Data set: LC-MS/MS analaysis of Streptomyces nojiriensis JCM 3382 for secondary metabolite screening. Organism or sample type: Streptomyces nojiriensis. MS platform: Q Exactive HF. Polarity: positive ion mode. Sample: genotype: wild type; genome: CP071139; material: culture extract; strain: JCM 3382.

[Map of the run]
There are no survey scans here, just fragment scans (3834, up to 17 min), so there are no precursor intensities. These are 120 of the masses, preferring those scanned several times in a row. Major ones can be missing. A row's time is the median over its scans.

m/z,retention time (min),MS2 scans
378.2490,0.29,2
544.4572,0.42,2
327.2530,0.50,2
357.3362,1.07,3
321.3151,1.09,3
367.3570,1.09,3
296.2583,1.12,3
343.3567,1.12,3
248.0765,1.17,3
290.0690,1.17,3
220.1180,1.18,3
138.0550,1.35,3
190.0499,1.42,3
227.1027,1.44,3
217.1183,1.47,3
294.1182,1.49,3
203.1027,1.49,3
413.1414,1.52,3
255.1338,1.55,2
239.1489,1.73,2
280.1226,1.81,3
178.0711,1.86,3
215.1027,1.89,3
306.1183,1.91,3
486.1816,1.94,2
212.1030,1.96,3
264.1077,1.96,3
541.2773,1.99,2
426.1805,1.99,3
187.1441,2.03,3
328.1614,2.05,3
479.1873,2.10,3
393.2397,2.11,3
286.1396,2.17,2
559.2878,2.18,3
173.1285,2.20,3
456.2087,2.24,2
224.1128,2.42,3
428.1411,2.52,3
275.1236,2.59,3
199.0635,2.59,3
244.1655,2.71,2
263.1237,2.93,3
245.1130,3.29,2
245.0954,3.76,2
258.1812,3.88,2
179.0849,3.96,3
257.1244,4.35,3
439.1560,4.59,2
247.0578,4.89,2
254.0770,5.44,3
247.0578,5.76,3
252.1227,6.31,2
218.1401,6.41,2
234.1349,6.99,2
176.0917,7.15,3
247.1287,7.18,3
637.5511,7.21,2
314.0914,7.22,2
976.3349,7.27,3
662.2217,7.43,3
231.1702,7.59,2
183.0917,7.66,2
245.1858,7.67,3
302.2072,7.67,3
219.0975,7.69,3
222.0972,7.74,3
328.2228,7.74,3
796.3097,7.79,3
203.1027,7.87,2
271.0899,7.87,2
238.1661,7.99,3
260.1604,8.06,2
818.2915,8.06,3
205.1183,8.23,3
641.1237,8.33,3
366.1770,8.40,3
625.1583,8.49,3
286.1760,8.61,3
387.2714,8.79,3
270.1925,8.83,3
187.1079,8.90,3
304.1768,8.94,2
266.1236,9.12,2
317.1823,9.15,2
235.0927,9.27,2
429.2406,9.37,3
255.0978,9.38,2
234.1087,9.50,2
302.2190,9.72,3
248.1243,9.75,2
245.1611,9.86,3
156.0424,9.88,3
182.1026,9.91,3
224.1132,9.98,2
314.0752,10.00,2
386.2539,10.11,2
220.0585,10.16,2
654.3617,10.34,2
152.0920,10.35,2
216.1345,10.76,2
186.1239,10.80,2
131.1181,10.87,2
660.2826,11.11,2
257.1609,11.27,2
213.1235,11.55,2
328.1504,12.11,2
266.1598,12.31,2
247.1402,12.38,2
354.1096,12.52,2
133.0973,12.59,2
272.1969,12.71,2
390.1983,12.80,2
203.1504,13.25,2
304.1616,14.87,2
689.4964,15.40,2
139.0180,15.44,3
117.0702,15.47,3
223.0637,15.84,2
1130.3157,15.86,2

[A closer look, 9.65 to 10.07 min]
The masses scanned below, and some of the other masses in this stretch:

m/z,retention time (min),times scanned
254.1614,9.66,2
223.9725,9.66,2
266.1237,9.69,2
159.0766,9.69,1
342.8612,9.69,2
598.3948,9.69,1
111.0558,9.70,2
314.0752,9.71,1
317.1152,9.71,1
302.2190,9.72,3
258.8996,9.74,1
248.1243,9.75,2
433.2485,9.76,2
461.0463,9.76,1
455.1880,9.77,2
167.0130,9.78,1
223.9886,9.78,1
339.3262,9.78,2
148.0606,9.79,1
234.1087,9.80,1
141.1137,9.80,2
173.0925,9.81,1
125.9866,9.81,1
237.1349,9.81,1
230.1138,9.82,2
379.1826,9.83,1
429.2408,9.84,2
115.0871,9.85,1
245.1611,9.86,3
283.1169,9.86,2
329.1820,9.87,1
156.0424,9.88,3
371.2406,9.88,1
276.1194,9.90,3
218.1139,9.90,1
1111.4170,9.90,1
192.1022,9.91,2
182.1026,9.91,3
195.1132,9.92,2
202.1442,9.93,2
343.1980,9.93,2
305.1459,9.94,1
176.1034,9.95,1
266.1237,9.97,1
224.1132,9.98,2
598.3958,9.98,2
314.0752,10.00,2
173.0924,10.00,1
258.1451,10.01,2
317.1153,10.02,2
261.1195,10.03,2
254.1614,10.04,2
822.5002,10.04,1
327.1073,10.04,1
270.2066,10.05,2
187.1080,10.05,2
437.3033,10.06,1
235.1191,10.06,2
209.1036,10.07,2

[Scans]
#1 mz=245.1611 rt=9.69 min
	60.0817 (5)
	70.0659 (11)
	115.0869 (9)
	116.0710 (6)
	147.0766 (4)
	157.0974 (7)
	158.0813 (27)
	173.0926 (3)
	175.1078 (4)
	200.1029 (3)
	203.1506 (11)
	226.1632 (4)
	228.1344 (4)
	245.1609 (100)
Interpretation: Likely formula C10H20N4O3 ([M+H]+, ion C10H21N4O3+). Estimated probability 0.76. Class: Carboxylic acids and derivatives.
Fragment ions: 60.0817 C3H10N+ | 70.0659 C4H8N+ | 115.0869 C5H11N2O+ | 116.0710 C5H10NO2+ | 147.0766 C5H11N2O3+ (loss of C5H10N2) | 157.0974 C7H13N2O2+ (loss of C3H8N2O) | 158.0813 C7H12NO3+ (loss of C3H9N3) | 173.0926 C7H13N2O3+ (loss of C3H8N2) | 175.1078 C7H15N2O3+ (loss of C3H6N2) | 200.1029 C8H14N3O3+ (loss of C2H7N) | 203.1506 C8H19N4O2+ (loss of C2H2O) | 228.1344 C10H18N3O3+ (loss of NH3) | 245.1609 precursor

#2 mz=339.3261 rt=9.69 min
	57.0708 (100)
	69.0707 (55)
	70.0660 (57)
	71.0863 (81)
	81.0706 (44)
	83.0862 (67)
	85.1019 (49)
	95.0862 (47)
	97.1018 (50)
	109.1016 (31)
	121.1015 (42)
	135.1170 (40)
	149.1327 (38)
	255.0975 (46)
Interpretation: Small ions: 135.1170 C10H15+, 121.1015 C9H13+, 109.1016 C8H13+, 97.1018 C7H13+, 95.0862 C7H11+, 85.1019 C6H13+, 83.0862 C6H11+, 81.0706 C6H9+.

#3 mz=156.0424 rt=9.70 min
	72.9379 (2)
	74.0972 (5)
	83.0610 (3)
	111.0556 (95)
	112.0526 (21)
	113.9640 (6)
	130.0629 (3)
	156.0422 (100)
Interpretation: Neutral losses: CO2 to 112.0526.

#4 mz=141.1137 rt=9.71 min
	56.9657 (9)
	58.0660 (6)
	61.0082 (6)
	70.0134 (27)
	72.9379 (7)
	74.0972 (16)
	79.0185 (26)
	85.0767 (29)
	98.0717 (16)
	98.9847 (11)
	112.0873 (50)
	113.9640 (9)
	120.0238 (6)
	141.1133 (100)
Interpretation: Likely formula C6H12N4 ([M+H]+, ion C6H13N4+). Estimated probability 0.93.
Fragment ions: 58.0660 C3H8N+ (loss of C3H5N3) | 74.0972 C4H12N+ (loss of C2HN3) | 85.0767 C4H9N2+ (loss of C2H4N2) | 98.0717 C4H8N3+ (loss of C2H5N) | 112.0873 C5H10N3+ (loss of CH3N) | 141.1133 precursor

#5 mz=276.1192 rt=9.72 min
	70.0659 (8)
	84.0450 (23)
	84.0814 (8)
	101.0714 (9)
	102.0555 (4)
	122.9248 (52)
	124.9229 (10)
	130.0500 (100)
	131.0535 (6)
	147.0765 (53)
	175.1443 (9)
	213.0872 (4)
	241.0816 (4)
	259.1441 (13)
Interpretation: Composition C10H18N3O6+; not identified further. Estimated probability 1.00. Class: Carboxylic acids and derivatives.
Fragment ions: 70.0659 C4H8N+ | 84.0450 C4H6NO+ | 84.0814 C5H10N+ | 101.0714 C4H9N2O+ | 130.0500 C5H8NO3+ | 147.0765 C5H11N2O3+ | 213.0872 C9H13N2O4+ (loss of CH5NO2)

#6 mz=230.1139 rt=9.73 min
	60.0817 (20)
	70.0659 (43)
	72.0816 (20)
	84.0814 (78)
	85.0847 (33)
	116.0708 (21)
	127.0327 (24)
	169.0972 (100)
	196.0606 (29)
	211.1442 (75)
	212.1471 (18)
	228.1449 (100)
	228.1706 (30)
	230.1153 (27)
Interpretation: Small ions: 169.0972 C8H13N2O2+, 116.0708 C5H10NO2+, 84.0814 C5H10N+.

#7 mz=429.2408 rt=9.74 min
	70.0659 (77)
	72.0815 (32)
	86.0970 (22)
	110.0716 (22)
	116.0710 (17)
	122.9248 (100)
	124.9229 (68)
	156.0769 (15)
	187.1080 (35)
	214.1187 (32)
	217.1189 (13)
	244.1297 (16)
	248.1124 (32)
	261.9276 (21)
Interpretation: Small ions: 156.0769 C6H10N3O2+, 116.0710 C5H10NO2+, 110.0716 C5H8N3+, 86.0970 C5H12N+.

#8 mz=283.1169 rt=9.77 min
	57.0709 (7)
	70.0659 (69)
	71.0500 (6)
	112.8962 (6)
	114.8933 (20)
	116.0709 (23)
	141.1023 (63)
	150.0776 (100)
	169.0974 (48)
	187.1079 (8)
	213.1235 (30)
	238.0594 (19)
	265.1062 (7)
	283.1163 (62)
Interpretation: Comes out with scan 1, and the two masses fit one molecule, C10H20N4O3, as [M+H]+ there and [M+K]+ here. From this scan alone: Neutral losses: C2H7N to 238.0594. Small ions: 150.0776 C6H8N5+, 141.1023 C7H13N2O+, 116.0709 C5H10NO2+.

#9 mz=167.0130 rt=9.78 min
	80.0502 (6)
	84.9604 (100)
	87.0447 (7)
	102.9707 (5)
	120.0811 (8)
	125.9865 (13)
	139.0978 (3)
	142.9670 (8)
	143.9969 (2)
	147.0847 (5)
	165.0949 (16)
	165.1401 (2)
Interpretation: Reads as inorganic or metal-containing ion. Estimated probability 0.80.

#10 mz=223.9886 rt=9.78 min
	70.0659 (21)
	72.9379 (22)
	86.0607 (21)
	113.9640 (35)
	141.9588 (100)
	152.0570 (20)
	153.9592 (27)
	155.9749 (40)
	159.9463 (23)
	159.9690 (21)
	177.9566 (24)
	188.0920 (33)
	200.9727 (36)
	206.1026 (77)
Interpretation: Not annotated.

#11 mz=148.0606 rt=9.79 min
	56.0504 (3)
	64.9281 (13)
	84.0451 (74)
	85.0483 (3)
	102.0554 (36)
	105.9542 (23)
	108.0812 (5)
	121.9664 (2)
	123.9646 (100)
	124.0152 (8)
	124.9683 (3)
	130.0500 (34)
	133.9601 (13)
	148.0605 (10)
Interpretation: Best structure, with high confidence: glutamic acid, NC(CCC(=O)O)C(=O)O (C5H9NO4, [M+H]+).

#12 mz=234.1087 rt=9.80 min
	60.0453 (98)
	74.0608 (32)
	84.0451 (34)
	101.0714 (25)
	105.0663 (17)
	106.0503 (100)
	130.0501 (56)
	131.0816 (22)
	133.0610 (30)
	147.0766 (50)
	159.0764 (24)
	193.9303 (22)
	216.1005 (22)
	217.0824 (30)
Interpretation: Likely formula C8H15N3O5 ([M+H]+, ion C8H16N3O5+). Estimated probability 0.98.
Fragment ions: 60.0453 C2H6NO+ | 74.0608 C3H8NO+ | 84.0451 C4H6NO+ | 101.0714 C4H9N2O+ | 105.0663 C3H9N2O2+ | 106.0503 C3H8NO3+ | 130.0501 C5H8NO3+ | 131.0816 C5H11N2O2+ | 133.0610 C4H9N2O3+ | 147.0766 C5H11N2O3+ (loss of C3H5NO2) | 159.0764 C6H11N2O3+ (loss of C2H5NO2) | 217.0824 C8H13N2O5+ (loss of NH3)

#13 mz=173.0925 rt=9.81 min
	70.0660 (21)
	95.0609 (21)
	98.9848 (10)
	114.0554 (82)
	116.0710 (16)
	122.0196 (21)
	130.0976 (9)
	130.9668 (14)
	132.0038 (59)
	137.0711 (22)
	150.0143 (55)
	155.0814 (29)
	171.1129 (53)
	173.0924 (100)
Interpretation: Neutral losses: H2O to 155.0814, 2 H2O to 137.0711. Small ions: 116.0710 C5H10NO2+, 114.0554 C5H8NO2+, 95.0609 C5H7N2+.

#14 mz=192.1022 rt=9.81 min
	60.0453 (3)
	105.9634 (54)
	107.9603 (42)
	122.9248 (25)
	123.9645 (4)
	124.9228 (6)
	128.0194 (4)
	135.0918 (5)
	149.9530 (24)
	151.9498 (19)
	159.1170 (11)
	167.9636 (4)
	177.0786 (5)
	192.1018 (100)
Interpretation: Small ions: 135.0918 C8H11N2+.

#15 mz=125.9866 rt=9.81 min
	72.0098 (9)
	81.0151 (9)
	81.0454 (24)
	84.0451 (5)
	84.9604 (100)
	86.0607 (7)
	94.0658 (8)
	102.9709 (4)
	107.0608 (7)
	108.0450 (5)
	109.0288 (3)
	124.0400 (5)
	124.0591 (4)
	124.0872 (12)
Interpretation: Not annotated.

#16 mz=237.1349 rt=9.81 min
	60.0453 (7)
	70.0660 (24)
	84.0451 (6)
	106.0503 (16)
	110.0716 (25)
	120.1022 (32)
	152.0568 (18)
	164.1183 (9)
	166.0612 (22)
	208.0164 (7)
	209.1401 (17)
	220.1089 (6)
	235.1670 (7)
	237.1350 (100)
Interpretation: Best ion formula, uncertain: C11H17N4O2+. This ion alone may not settle the call. Estimated probability 0.85.
Fragment ions: 60.0453 C2H6NO+ | 70.0660 C4H8N+ | 84.0451 C4H6NO+ | 110.0716 C5H8N3+ | 120.1022 C5H14NO2+ | 164.1183 C9H14N3+ (loss of C2H3NO2) | 166.0612 C7H8N3O2+ (loss of C4H9N) | 209.1401 C10H17N4O+ (loss of CO) | 220.1089 C11H14N3O2+ (loss of NH3) | 237.1350 precursor

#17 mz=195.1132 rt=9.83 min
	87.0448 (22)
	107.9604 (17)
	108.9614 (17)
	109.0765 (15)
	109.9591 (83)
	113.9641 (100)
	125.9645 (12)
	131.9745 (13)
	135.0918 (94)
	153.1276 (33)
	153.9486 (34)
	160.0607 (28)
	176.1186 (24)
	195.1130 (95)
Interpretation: Neutral losses: C2H4O2 to 135.0918. Small ions: 135.0918 C8H11N2+, 109.0765 C6H9N2+.

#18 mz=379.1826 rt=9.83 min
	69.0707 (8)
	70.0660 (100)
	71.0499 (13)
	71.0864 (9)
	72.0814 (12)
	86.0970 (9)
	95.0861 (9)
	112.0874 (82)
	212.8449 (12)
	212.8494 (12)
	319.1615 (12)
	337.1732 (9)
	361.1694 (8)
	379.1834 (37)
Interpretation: Neutral losses: C2H4O2 to 319.1615. Small ions: 112.0874 C5H10N3+, 95.0861 C7H11+, 86.0970 C5H12N+, 72.0814 C4H10N+.

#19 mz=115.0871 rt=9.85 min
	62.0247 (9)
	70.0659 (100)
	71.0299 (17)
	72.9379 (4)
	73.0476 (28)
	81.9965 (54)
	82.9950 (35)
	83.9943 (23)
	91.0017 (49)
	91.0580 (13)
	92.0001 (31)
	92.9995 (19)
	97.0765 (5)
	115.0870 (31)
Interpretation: Neutral losses: CH3NO to 70.0659. Small ions: 97.0765 C5H9N2+.

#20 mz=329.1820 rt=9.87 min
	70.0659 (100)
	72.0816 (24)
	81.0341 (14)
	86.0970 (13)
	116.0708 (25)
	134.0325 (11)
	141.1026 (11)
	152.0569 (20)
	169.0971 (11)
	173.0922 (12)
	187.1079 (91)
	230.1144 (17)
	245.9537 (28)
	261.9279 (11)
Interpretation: Small ions: 173.0922 C7H13N2O3+, 141.1026 C7H13N2O+, 116.0708 C5H10NO2+, 86.0970 C5H12N+, 81.0341 C5H5O+.

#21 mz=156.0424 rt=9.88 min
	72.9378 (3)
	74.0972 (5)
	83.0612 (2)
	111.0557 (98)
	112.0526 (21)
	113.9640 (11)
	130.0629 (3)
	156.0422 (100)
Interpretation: Neutral losses: CO2 to 112.0526.

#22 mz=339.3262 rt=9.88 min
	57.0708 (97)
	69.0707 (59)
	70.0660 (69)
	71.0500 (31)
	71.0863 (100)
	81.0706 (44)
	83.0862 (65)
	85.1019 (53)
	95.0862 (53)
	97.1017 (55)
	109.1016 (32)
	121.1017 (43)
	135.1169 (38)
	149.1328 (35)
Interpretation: Small ions: 135.1169 C10H15+, 121.1017 C9H13+, 109.1016 C8H13+, 97.1017 C7H13+, 95.0862 C7H11+, 85.1019 C6H13+.

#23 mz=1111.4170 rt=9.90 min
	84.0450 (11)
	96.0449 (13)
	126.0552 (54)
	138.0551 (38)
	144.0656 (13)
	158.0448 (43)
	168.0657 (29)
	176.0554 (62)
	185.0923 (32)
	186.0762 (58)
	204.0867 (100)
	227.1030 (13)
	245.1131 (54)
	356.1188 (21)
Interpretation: Small ions: 168.0657 C8H10NO3+, 144.0656 C6H10NO3+, 138.0551 C7H8NO2+, 126.0552 C6H8NO2+, 96.0449 C5H6NO+, 84.0450 C4H6NO+.

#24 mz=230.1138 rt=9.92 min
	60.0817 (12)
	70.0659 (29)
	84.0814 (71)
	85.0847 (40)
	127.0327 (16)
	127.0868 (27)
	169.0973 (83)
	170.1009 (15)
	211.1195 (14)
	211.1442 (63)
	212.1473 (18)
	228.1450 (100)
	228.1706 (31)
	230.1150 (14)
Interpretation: Best ion formula, uncertain: C9H16N3O4+. This ion alone may not settle the call.

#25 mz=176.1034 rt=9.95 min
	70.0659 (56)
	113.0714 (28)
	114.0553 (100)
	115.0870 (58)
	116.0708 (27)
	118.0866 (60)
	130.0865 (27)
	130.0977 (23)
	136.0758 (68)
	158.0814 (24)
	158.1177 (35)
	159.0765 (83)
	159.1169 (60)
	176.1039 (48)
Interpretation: Likely formula C6H13N3O3 ([M+H]+, ion C6H14N3O3+). Estimated probability 0.94.
Fragment ions: 70.0659 C4H8N+ | 113.0714 C5H9N2O+ (loss of CH5NO2) | 114.0553 C5H8NO2+ (loss of CH6N2O) | 115.0870 C5H11N2O+ (loss of CH3NO2) | 116.0708 C5H10NO2+ (loss of CH4N2O) | 118.0866 C5H12NO2+ (loss of CH2N2O) | 130.0977 C5H12N3O+ (loss of CH2O2) | 159.0765 C6H11N2O3+ (loss of NH3) | 176.1039 precursor
Ranked candidates for C6H13N3O3 [M+H]+: Citrulline, NC(=O)NCCCC(N)C(=O)O (0.13) | none of these (0.87)

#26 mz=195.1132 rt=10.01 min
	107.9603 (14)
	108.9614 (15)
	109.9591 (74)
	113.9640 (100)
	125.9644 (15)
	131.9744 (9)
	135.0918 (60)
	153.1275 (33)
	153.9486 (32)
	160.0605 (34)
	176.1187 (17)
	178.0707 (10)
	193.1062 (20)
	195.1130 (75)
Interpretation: Best ion formula, uncertain: C10H15N2O2+. This spectrum alone may not be enough to confirm it. Much of the strong signal is not assigned to this ion.

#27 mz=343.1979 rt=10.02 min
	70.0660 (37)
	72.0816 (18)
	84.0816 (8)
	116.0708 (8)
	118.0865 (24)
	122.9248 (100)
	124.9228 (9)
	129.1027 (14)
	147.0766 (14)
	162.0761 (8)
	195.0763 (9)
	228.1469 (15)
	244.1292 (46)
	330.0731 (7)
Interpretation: Small ions: 147.0766 C5H11N2O3+, 129.1027 C6H13N2O+, 118.0865 C5H12NO2+, 116.0708 C5H10NO2+.

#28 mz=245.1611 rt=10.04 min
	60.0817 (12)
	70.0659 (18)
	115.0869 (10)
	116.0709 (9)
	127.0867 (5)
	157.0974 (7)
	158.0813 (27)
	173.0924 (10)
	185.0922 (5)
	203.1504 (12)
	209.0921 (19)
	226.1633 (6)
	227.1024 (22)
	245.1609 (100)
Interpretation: Best ion formula, uncertain: C10H21N4O3+. This scan alone may not settle the call. Estimated probability 0.68.
Fragment ions: 60.0817 C3H10N+ | 70.0659 C4H8N+ | 115.0869 C5H11N2O+ | 116.0709 C5H10NO2+ | 127.0867 C6H11N2O+ | 157.0974 C7H13N2O2+ (loss of C3H8N2O) | 158.0813 C7H12NO3+ (loss of C3H9N3) | 173.0924 C7H13N2O3+ (loss of C3H8N2) | 185.0922 C8H13N2O3+ (loss of C2H8N2) | 203.1504 C8H19N4O2+ (loss of C2H2O) | 245.1609 precursor

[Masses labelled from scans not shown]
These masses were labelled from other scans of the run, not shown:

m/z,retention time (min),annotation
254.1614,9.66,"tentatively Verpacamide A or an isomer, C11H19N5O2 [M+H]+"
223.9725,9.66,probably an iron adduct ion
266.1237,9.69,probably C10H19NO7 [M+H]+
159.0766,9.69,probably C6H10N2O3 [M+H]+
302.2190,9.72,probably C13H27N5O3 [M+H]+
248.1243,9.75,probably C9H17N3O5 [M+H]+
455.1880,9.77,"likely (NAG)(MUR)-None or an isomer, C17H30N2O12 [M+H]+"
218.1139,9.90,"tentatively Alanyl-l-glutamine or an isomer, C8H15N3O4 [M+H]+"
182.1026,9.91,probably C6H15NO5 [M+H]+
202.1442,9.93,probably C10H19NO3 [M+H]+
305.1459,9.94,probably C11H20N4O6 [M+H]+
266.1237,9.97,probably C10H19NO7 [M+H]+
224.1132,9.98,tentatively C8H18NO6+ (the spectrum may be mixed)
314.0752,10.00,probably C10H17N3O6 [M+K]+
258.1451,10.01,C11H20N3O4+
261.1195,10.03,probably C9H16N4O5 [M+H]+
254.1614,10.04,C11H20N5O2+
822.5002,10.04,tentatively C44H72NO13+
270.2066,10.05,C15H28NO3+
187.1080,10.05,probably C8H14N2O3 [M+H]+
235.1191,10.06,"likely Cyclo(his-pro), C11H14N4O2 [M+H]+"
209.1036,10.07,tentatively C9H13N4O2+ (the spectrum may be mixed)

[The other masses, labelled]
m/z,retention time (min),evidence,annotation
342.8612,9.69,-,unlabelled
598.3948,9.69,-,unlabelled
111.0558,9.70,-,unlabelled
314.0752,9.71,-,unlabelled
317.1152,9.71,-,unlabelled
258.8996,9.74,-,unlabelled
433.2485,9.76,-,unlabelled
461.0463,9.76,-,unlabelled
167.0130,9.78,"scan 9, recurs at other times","probably an inorganic or metal-containing ion (perhaps background, or a peak's tail)"
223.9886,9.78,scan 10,unlabelled
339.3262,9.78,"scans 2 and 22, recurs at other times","unlabelled (perhaps background, or a peak's tail)"
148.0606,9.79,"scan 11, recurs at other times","likely glutamic acid, C5H9NO4 [M+H]+ (perhaps background, or a peak's tail)"
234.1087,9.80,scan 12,probably C8H15N3O5 [M+H]+
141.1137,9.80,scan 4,probably C6H12N4 [M+H]+
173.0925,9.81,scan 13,unlabelled
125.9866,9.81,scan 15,unlabelled
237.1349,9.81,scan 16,tentatively C11H17N4O2+
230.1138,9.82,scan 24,tentatively C9H16N3O4+
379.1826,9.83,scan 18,unlabelled
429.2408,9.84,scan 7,unlabelled
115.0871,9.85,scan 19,unlabelled
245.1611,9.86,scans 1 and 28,probably C10H20N4O3 [M+H]+
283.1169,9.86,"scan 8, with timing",probably [M+K]+ of the molecule that gives 245.1611 (C10H20N4O3)
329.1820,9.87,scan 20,unlabelled
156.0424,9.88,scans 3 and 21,unlabelled
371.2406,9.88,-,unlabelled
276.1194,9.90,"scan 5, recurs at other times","C10H18N3O6+ (perhaps background, or a peak's tail)"
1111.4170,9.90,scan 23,unlabelled
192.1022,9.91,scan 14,unlabelled
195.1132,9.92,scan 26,tentatively C10H15N2O2+ (the spectrum may be mixed)
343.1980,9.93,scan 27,unlabelled
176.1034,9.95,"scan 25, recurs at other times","probably C6H13N3O3 [M+H]+ (perhaps background, or a peak's tail)"
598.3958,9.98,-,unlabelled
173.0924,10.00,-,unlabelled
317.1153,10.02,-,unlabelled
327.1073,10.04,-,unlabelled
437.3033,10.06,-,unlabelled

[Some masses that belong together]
- At 9.86 min, 2 masses probably come from one molecule, C10H20N4O3: 245.1611 [M+H]+ and 283.1169 [M+K]+.